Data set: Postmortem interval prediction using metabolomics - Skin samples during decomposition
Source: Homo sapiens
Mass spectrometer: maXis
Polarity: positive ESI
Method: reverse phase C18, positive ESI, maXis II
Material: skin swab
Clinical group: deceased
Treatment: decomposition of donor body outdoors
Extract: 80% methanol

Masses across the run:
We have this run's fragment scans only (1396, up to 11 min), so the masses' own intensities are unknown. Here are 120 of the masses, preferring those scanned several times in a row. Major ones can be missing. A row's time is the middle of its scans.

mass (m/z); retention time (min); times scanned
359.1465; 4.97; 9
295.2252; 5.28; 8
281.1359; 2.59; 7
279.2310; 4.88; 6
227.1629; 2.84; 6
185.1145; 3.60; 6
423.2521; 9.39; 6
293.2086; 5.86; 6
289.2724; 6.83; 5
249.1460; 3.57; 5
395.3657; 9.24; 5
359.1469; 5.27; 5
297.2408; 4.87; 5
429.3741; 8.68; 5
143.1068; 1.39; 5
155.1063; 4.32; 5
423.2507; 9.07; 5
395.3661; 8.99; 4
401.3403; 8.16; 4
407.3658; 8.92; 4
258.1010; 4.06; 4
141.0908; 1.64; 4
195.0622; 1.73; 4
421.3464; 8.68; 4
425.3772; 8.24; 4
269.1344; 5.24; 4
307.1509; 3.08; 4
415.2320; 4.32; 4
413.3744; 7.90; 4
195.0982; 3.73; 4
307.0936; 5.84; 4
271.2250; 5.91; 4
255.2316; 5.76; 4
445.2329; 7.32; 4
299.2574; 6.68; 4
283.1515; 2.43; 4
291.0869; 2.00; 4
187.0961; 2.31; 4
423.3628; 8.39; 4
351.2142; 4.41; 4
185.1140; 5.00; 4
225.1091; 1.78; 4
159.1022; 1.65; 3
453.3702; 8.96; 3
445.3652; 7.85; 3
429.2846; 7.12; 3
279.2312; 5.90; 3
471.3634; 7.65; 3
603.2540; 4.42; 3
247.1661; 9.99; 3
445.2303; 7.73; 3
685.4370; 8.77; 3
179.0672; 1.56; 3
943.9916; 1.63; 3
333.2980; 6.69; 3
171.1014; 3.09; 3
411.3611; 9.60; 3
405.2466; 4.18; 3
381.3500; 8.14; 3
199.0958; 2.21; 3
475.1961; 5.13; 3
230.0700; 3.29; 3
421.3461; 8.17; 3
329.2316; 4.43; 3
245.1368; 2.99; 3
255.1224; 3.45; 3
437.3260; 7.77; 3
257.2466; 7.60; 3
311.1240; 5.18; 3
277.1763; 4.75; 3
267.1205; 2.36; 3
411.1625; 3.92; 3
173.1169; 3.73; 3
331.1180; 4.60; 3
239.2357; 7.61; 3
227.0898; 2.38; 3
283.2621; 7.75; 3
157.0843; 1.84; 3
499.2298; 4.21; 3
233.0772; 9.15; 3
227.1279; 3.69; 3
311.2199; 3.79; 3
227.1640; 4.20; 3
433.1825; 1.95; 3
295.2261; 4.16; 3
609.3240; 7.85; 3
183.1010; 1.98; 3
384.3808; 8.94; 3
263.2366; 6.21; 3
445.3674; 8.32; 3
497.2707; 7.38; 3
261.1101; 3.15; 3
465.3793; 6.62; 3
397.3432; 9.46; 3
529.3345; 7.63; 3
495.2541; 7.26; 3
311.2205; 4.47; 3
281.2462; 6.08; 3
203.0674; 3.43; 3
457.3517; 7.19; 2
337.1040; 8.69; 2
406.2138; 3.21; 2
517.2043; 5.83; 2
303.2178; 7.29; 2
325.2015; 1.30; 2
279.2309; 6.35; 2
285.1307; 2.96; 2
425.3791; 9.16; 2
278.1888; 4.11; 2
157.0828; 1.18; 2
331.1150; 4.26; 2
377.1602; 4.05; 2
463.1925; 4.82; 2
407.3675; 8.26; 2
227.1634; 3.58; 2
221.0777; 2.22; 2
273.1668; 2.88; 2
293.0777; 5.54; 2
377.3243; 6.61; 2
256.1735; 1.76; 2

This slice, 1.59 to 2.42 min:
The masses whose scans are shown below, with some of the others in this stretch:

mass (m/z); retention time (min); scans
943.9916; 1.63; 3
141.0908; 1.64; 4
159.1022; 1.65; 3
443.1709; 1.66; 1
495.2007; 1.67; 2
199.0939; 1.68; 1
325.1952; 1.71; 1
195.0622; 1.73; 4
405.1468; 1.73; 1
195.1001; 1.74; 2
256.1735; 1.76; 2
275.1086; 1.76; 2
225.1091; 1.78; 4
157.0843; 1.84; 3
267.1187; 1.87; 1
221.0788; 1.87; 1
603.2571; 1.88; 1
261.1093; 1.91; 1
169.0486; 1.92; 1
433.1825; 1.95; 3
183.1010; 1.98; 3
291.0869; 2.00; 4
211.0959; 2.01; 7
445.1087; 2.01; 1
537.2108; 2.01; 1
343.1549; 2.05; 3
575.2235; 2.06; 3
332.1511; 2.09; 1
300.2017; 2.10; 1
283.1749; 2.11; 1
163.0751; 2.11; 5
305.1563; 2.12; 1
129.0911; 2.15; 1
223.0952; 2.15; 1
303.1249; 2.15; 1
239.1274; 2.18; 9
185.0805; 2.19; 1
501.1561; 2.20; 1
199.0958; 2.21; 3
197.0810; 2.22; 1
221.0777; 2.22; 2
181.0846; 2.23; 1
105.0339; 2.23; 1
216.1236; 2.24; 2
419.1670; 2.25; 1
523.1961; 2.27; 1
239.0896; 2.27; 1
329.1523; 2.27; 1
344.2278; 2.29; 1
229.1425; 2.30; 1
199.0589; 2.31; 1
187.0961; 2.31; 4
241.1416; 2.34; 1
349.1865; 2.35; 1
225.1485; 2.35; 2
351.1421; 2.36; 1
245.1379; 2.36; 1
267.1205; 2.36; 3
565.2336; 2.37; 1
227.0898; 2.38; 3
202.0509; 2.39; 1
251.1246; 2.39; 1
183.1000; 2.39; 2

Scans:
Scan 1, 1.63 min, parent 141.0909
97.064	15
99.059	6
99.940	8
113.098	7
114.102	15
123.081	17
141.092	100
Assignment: Ion formula C8H13O2+; adduct and structure open.
Candidates for C8H12O2 [M+H]+, with the chance of each: Dimedone, CC1(C)CC(=O)CC(=O)C1: 0.16 | 8-methyl-1,4-dioxaspiro[4.4]non-8-ene, CC1=CC2(CC1)OCCO2: 0.05 | 3,5-dimethyl-4-oxohex-5-enal, C=C(C)C(=O)C(C)CC=O: 0.03 | other: 0.76
Fragment ions: 141.092 C8H13O2+ (precursor) | 123.081 C8H11O+ | 113.098 C7H13O+ | 97.064 C6H9O+

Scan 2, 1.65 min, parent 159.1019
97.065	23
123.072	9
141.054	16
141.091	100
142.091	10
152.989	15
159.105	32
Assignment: Likely formula C8H14O3 ([M+H]+, ion C8H15O3+).
Fragment ions: 141.091 C8H13O2+ | 97.065 C6H9O+

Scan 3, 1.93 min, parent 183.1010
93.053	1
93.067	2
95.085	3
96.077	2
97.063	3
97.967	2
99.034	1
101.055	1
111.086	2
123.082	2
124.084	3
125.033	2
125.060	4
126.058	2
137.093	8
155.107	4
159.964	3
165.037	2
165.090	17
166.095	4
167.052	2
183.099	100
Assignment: Losses from the precursor: H2O to 165.090, CO to 155.107, C2H4O2 to 123.082.

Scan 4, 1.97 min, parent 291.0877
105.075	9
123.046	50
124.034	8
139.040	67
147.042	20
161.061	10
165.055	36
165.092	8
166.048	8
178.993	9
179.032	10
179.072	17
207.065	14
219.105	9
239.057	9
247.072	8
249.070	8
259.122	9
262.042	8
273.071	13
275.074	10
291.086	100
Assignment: Ion formula C15H15O6+; adduct and structure open. Likely class: Flavonoids.
Candidates for C15H14O6 [M+H]+, with the chance of each: epicatechin, Oc1cc(O)c2c(c1)OC(c1ccc(O)c(O)c1)C(O)C2: 0.24 | 2-(2,3-dihydroxyphenyl)-3,4-dihydro-2H-chromene-3,5,7-triol, Oc1cc(O)c2c(c1)OC(c1cccc(O)c1O)C(O)C2: 0.07 | other: 0.69
Fragment ions: 291.086 C15H15O6+ (precursor) | 239.057 C11H11O6+ | 207.065 C11H11O4+ | 179.072 C10H11O3+ | 165.055 C9H9O3+ | 161.061 C10H9O2+ | 147.042 C9H7O2+ | 139.040 C7H7O3+ | 123.046 C7H7O2+

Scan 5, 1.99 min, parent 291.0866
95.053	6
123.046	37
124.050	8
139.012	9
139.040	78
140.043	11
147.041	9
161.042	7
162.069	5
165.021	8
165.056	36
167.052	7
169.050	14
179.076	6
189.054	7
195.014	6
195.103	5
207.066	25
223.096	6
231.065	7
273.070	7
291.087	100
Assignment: Likely formula C15H14O6 ([M+H]+, ion C15H15O6+). Likely class: Flavonoids.
Candidates for C15H14O6 [M+H]+, with the chance of each: epicatechin, Oc1cc(O)c2c(c1)OC(c1ccc(O)c(O)c1)C(O)C2: 0.24 | 2-(2,3-dihydroxyphenyl)-3,4-dihydro-2H-chromene-3,5,7-triol, Oc1cc(O)c2c(c1)OC(c1cccc(O)c1O)C(O)C2: 0.10 | Oc1cc(C2Oc3cccc(O)c3CC2O)cc(O)c1O: 0.05 | other: 0.61
Fragment ions: 291.087 C15H15O6+ (precursor) | 231.065 C13H11O4+ | 207.066 C11H11O4+ | 189.054 C11H9O3+ | 169.050 C8H9O4+ | 165.056 C9H9O3+ | 139.040 C7H7O3+

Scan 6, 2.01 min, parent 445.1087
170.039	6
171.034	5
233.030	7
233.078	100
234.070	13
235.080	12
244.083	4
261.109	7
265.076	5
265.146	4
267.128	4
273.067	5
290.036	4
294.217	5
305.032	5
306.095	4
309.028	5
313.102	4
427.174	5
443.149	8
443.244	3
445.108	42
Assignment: [M+Na]+ of C20H22O10; a weak lead is Oc1ccc(C2Oc3cc(OC4OCC(O)C(O)C4O)cc(O)c3CC2O)cc1O or something close to it. Another ion of the same compound would help confirm this.
Fragment ions: 445.108 C20H22NaO10+ (precursor) | 305.032 C14H9O8+ | 261.109 C13H18NaO4+ | 233.078 C11H14NaO4+ | 233.030 C8H9O8+

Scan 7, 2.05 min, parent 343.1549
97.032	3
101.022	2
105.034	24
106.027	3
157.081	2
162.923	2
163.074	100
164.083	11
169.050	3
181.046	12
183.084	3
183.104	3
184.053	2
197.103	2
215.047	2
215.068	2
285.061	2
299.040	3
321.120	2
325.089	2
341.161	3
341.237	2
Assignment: [M+H]+ of C20H22O5; best candidate, uncertain: Di(propylene glycol) dibenzoate, CC(COCC(C)OC(=O)c1ccccc1)OC(=O)c1ccccc1. Likely class: Benzene and substituted derivatives.
Candidates for C20H22O5 [M+H]+, with the chance of each: Di(propylene glycol) dibenzoate, CC(COCC(C)OC(=O)c1ccccc1)OC(=O)c1ccccc1: 0.58 | 2-(2-benzoyloxypropoxy)propyl benzoate, CC(COC(=O)c1ccccc1)OCC(C)OC(=O)c1ccccc1: 0.11 | 3-(3-benzoyloxypropoxy)propyl benzoate, O=C(OCCCOCCCOC(=O)c1ccccc1)c1ccccc1: 0.10 | 2-(1-benzoyloxypropan-2-yloxy)propyl benzoate, CC(COC(=O)c1ccccc1)OC(C)COC(=O)c1ccccc1: 0.09 | other: 0.12
Fragment ions: 163.074 C10H11O2+ | 105.034 C7H5O+

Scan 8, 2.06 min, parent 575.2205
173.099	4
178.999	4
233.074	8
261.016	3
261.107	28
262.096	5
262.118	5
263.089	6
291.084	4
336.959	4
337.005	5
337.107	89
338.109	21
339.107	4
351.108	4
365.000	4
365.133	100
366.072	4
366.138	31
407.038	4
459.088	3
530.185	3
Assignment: Likely formula C31H36O9 ([M+Na]+, ion C31H36NaO9+).
Fragment ions: 365.133 C20H22NaO5+

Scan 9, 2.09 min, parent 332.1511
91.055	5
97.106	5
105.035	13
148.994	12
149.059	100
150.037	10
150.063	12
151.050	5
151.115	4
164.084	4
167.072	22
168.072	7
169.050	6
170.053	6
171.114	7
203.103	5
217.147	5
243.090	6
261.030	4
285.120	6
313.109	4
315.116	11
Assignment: Ion formula C18H22NO5+; adduct and structure open. A better scan would help confirm this.
Fragment ions: 169.050 C8H9O4+ | 149.059 C9H9O2+ | 105.035 C7H5O+ | 91.055 C7H7+

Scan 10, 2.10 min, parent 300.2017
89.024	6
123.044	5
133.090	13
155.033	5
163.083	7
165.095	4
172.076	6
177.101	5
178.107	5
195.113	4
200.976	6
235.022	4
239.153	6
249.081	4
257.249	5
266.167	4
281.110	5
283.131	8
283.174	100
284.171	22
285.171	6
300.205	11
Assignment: Ion formula C12H30NO7+; adduct and structure open. Likely class: Organooxygen compounds. A better scan would help confirm this.
Fragment ions: 300.205 C12H30NO7+ (precursor) | 284.171 C11H26NO7+ | 283.174 C12H27O7+ | 123.044 C7H7O2+ | 89.024 C3H5O3+

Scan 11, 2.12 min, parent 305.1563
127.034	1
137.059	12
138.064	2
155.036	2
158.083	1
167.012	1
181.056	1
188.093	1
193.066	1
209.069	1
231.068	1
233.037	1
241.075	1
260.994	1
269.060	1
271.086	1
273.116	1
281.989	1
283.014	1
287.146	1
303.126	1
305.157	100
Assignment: Best ion formula, uncertain: C12H26NaO7+. Another ion of the same compound would help confirm this.

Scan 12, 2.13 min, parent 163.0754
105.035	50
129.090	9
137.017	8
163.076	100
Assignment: Likely formula C10H10O2 ([M+H]+, ion C10H11O2+). A better scan would help confirm this.
Candidates for C10H10O2 [M+H]+, with the chance of each: Allyl benzoate, C=CCOC(=O)c1ccccc1: 0.28 | Benzoylacetone, CC(=O)CC(=O)c1ccccc1: 0.08 | 1-(7-methoxycyclohepta-1,3,4,6-tetraen-1-yl)ethanone, COC1=CC=C=CC=C1C(C)=O: 0.05 | other: 0.59
Fragment ions: 163.076 C10H11O2+ (precursor) | 105.035 C7H5O+

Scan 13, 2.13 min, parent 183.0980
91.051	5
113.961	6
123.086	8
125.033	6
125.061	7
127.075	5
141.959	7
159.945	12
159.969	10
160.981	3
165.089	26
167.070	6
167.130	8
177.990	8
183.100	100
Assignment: Best ion formula, uncertain: C6H11N6O+. This spectrum alone may not be enough to confirm it.

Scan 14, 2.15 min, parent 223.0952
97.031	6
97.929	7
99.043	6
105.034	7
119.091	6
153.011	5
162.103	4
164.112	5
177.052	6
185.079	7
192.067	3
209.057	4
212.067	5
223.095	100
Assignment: Best ion formula, uncertain: C12H15O4+. A better scan would help confirm this.

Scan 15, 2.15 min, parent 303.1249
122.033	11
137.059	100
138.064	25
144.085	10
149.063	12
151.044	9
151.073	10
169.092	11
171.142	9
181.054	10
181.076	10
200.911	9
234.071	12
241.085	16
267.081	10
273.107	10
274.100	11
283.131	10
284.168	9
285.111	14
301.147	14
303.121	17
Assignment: Likely formula C17H18O5 ([M+H]+, ion C17H19O5+). A better scan would help confirm this.
Fragment ions: 303.121 C17H19O5+ (precursor) | 285.111 C17H17O4+ | 241.085 C15H13O3+ | 137.059 C8H9O2+

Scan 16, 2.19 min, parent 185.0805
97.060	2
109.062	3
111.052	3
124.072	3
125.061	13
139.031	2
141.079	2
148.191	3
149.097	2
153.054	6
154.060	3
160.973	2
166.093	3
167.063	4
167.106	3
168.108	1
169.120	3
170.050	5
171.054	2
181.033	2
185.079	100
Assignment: Losses from the precursor: CH4O to 153.054, C2H4O2 to 125.061.

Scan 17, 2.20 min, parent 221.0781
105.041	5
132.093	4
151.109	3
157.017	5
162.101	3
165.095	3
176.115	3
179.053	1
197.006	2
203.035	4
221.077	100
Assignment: Best ion formula, uncertain: C10H14NaO4+. Another ion of the same compound would help confirm this.

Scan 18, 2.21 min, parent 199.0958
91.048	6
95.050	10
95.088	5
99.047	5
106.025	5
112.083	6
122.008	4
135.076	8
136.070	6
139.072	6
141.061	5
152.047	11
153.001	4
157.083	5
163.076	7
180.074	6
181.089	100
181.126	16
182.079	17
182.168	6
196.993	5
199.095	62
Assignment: Likely formula C10H14O4 ([M+H]+, ion C10H15O4+).

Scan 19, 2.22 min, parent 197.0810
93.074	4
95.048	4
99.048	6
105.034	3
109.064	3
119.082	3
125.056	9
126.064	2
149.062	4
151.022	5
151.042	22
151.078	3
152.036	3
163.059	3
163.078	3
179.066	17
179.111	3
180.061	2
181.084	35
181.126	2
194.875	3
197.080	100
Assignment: Best ion formula, uncertain: C10H13O4+.

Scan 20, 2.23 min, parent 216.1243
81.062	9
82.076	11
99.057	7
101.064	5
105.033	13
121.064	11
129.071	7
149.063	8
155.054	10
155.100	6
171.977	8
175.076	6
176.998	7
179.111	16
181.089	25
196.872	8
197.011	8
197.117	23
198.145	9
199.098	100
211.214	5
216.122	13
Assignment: Appears at about the same time as scan 18, and the two masses fit one molecule, C10H14O4, as [M+H]+ there and [M+NH4]+ here. The ion is then C10H18NO4+.
Fragment ions: 216.122 C10H18NO4+ (precursor) | 199.098 C10H15O4+ | 121.064 C8H9O+ | 105.033 C7H5O+

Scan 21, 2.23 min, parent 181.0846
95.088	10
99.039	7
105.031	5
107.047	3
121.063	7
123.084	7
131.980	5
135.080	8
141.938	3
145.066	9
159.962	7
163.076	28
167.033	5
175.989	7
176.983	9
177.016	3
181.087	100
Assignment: Ion formula C10H13O3+; adduct and structure open.

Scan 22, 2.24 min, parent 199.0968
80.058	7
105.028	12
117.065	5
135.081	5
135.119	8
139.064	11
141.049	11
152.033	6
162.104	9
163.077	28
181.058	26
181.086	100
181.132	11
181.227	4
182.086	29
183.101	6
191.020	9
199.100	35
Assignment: Likely formula C10H14O4 ([M+H]+, ion C10H15O4+). A better scan would help confirm this.
Fragment ions: 181.086 C10H13O3+ | 163.077 C10H11O2+ | 135.081 C9H11O+

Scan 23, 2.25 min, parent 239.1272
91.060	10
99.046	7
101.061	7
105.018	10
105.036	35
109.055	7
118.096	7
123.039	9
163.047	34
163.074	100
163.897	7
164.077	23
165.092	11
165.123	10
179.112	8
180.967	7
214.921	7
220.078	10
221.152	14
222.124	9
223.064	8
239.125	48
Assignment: Ion formula C13H19O4+; adduct and structure open. A better scan would help confirm this.

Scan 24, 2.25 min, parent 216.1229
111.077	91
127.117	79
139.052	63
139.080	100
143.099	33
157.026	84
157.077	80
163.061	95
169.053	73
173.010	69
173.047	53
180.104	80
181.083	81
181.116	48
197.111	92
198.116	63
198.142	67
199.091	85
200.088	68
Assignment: Elutes with scan 18, and together they fit one molecule, C10H14O4, as [M+H]+ there and [M+NH4]+ here. The ion is then C10H18NO4+.

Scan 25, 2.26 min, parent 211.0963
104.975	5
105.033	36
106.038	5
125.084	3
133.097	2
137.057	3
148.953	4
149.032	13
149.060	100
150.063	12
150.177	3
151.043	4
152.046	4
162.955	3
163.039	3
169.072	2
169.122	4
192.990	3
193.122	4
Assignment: [M+H]+ of C11H14O4, probably 2-(2-Hydroxyethoxy)ethyl benzoate, O=C(OCCOCCO)c1ccccc1. Likely class: Benzene and substituted derivatives. A better scan would help confirm this.
Candidates for C11H14O4 [M+H]+, with the chance of each: 2-(2-Hydroxyethoxy)ethyl benzoate, O=C(OCCOCCO)c1ccccc1: 0.76 | other: 0.24
Fragment ions: 149.060 C9H9O2+ | 105.033 C7H5O+ benzoyl

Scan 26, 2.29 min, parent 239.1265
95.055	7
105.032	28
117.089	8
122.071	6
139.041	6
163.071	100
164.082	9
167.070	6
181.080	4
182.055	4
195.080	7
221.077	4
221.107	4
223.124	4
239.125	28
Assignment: Ion formula C13H19O4+; adduct and structure open. A better scan would help confirm this. Some main peaks are unassigned, so the spectrum may be mixed.

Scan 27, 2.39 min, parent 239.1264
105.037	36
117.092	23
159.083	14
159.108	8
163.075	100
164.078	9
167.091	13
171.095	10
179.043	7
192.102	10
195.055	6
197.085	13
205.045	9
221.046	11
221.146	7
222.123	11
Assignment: Likely formula C13H18O4 ([M+H]+, ion C13H19O4+). A better scan would help confirm this.
Candidates for C13H18O4 [M+H]+, with the chance of each: 1-(2-hydroxypropoxy)propan-2-yl benzoate, CC(O)COCC(C)OC(=O)c1ccccc1: 0.17 | 1-(1-hydroxypropan-2-yloxy)propan-2-yl benzoate, CC(CO)OCC(C)OC(=O)c1ccccc1: 0.08 | 2-(2-hydroxypropoxy)propyl benzoate, CC(O)COC(C)COC(=O)c1ccccc1: 0.08 | 3-(3-hydroxypropoxy)propyl benzoate, O=C(OCCCOCCCO)c1ccccc1: 0.05 | 2-(1-hydroxypropan-2-yloxy)propyl benzoate, CC(CO)OC(C)COC(=O)c1ccccc1: 0.04 | other: 0.58
Fragment ions: 163.075 C10H11O2+ | 117.092 C6H13O2+

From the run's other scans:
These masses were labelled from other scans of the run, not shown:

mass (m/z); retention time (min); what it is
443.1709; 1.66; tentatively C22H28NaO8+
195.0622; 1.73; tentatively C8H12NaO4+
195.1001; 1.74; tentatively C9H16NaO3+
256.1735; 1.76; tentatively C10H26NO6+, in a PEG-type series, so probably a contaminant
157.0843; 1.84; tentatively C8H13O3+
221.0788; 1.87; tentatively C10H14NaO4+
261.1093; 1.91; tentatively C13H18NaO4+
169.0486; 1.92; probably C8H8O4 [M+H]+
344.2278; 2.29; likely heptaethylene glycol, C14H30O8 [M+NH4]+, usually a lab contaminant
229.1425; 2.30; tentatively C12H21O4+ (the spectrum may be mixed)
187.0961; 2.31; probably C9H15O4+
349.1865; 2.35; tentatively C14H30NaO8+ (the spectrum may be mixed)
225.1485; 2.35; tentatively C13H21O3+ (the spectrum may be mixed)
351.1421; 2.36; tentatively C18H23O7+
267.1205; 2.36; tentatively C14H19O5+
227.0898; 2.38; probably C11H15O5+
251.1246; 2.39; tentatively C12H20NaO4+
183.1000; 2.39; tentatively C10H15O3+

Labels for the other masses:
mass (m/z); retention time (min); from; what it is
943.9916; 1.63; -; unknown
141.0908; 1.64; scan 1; C8H13O2+
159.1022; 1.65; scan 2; probably C8H14O3 [M+H]+
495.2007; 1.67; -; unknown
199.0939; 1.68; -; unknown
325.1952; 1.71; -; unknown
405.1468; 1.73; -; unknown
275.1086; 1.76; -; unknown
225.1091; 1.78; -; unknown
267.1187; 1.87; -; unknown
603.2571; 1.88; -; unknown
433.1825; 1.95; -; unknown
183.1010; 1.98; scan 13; tentatively C6H11N6O+
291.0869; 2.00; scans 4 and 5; probably C15H14O6 [M+H]+
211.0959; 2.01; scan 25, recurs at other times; likely 2-(2-Hydroxyethoxy)ethyl benzoate, C11H14O4 [M+H]+, usually a lab contaminant (perhaps background, or a peak's tail)
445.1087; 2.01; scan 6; tentatively Oc1ccc(C2Oc3cc(OC4OCC(O)C(O)C4O)cc(O)c3CC2O)cc1O or an isomer, C20H22O10 [M+Na]+
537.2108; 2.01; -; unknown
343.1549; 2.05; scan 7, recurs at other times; tentatively Di(propylene glycol) dibenzoate, C20H22O5 [M+H]+, usually a lab contaminant (perhaps background, or a peak's tail)
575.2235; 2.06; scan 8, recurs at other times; probably C31H36O9 [M+Na]+ (perhaps background, or a peak's tail)
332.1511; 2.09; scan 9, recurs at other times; probably C18H22NO5+ (perhaps background, or a peak's tail)
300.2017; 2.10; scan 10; probably C12H30NO7+, in a PEG-type series, so probably a contaminant
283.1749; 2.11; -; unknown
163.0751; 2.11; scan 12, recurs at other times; probably C10H10O2 [M+H]+ (perhaps background, or a peak's tail)
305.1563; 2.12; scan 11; tentatively C12H26NaO7+
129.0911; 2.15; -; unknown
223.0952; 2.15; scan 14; tentatively C12H15O4+
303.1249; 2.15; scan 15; probably C17H18O5 [M+H]+
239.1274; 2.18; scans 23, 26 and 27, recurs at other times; probably C13H18O4 [M+H]+ (perhaps background, or a peak's tail)
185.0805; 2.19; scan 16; unknown
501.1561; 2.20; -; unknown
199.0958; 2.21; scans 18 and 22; probably C10H14O4 [M+H]+
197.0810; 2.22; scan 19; tentatively C10H13O4+
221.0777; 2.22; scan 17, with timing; probably [M+Na]+ of the molecule that gives 199.0958 (C10H14O4)
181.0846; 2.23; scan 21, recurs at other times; probably C10H13O3+ (perhaps background, or a peak's tail)
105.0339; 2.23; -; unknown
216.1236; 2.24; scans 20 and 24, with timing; probably [M+NH4]+ of the molecule that gives 199.0958 (C10H14O4)
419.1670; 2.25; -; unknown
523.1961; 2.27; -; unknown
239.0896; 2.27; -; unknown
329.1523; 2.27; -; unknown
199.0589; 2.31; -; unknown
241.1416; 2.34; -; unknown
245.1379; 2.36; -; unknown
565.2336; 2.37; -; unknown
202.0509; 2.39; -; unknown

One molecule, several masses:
- At 2.21 min, 3 masses probably come from one molecule, C10H14O4: 199.0958 [M+H]+, 221.0777 [M+Na]+ and 216.1236 [M+NH4]+.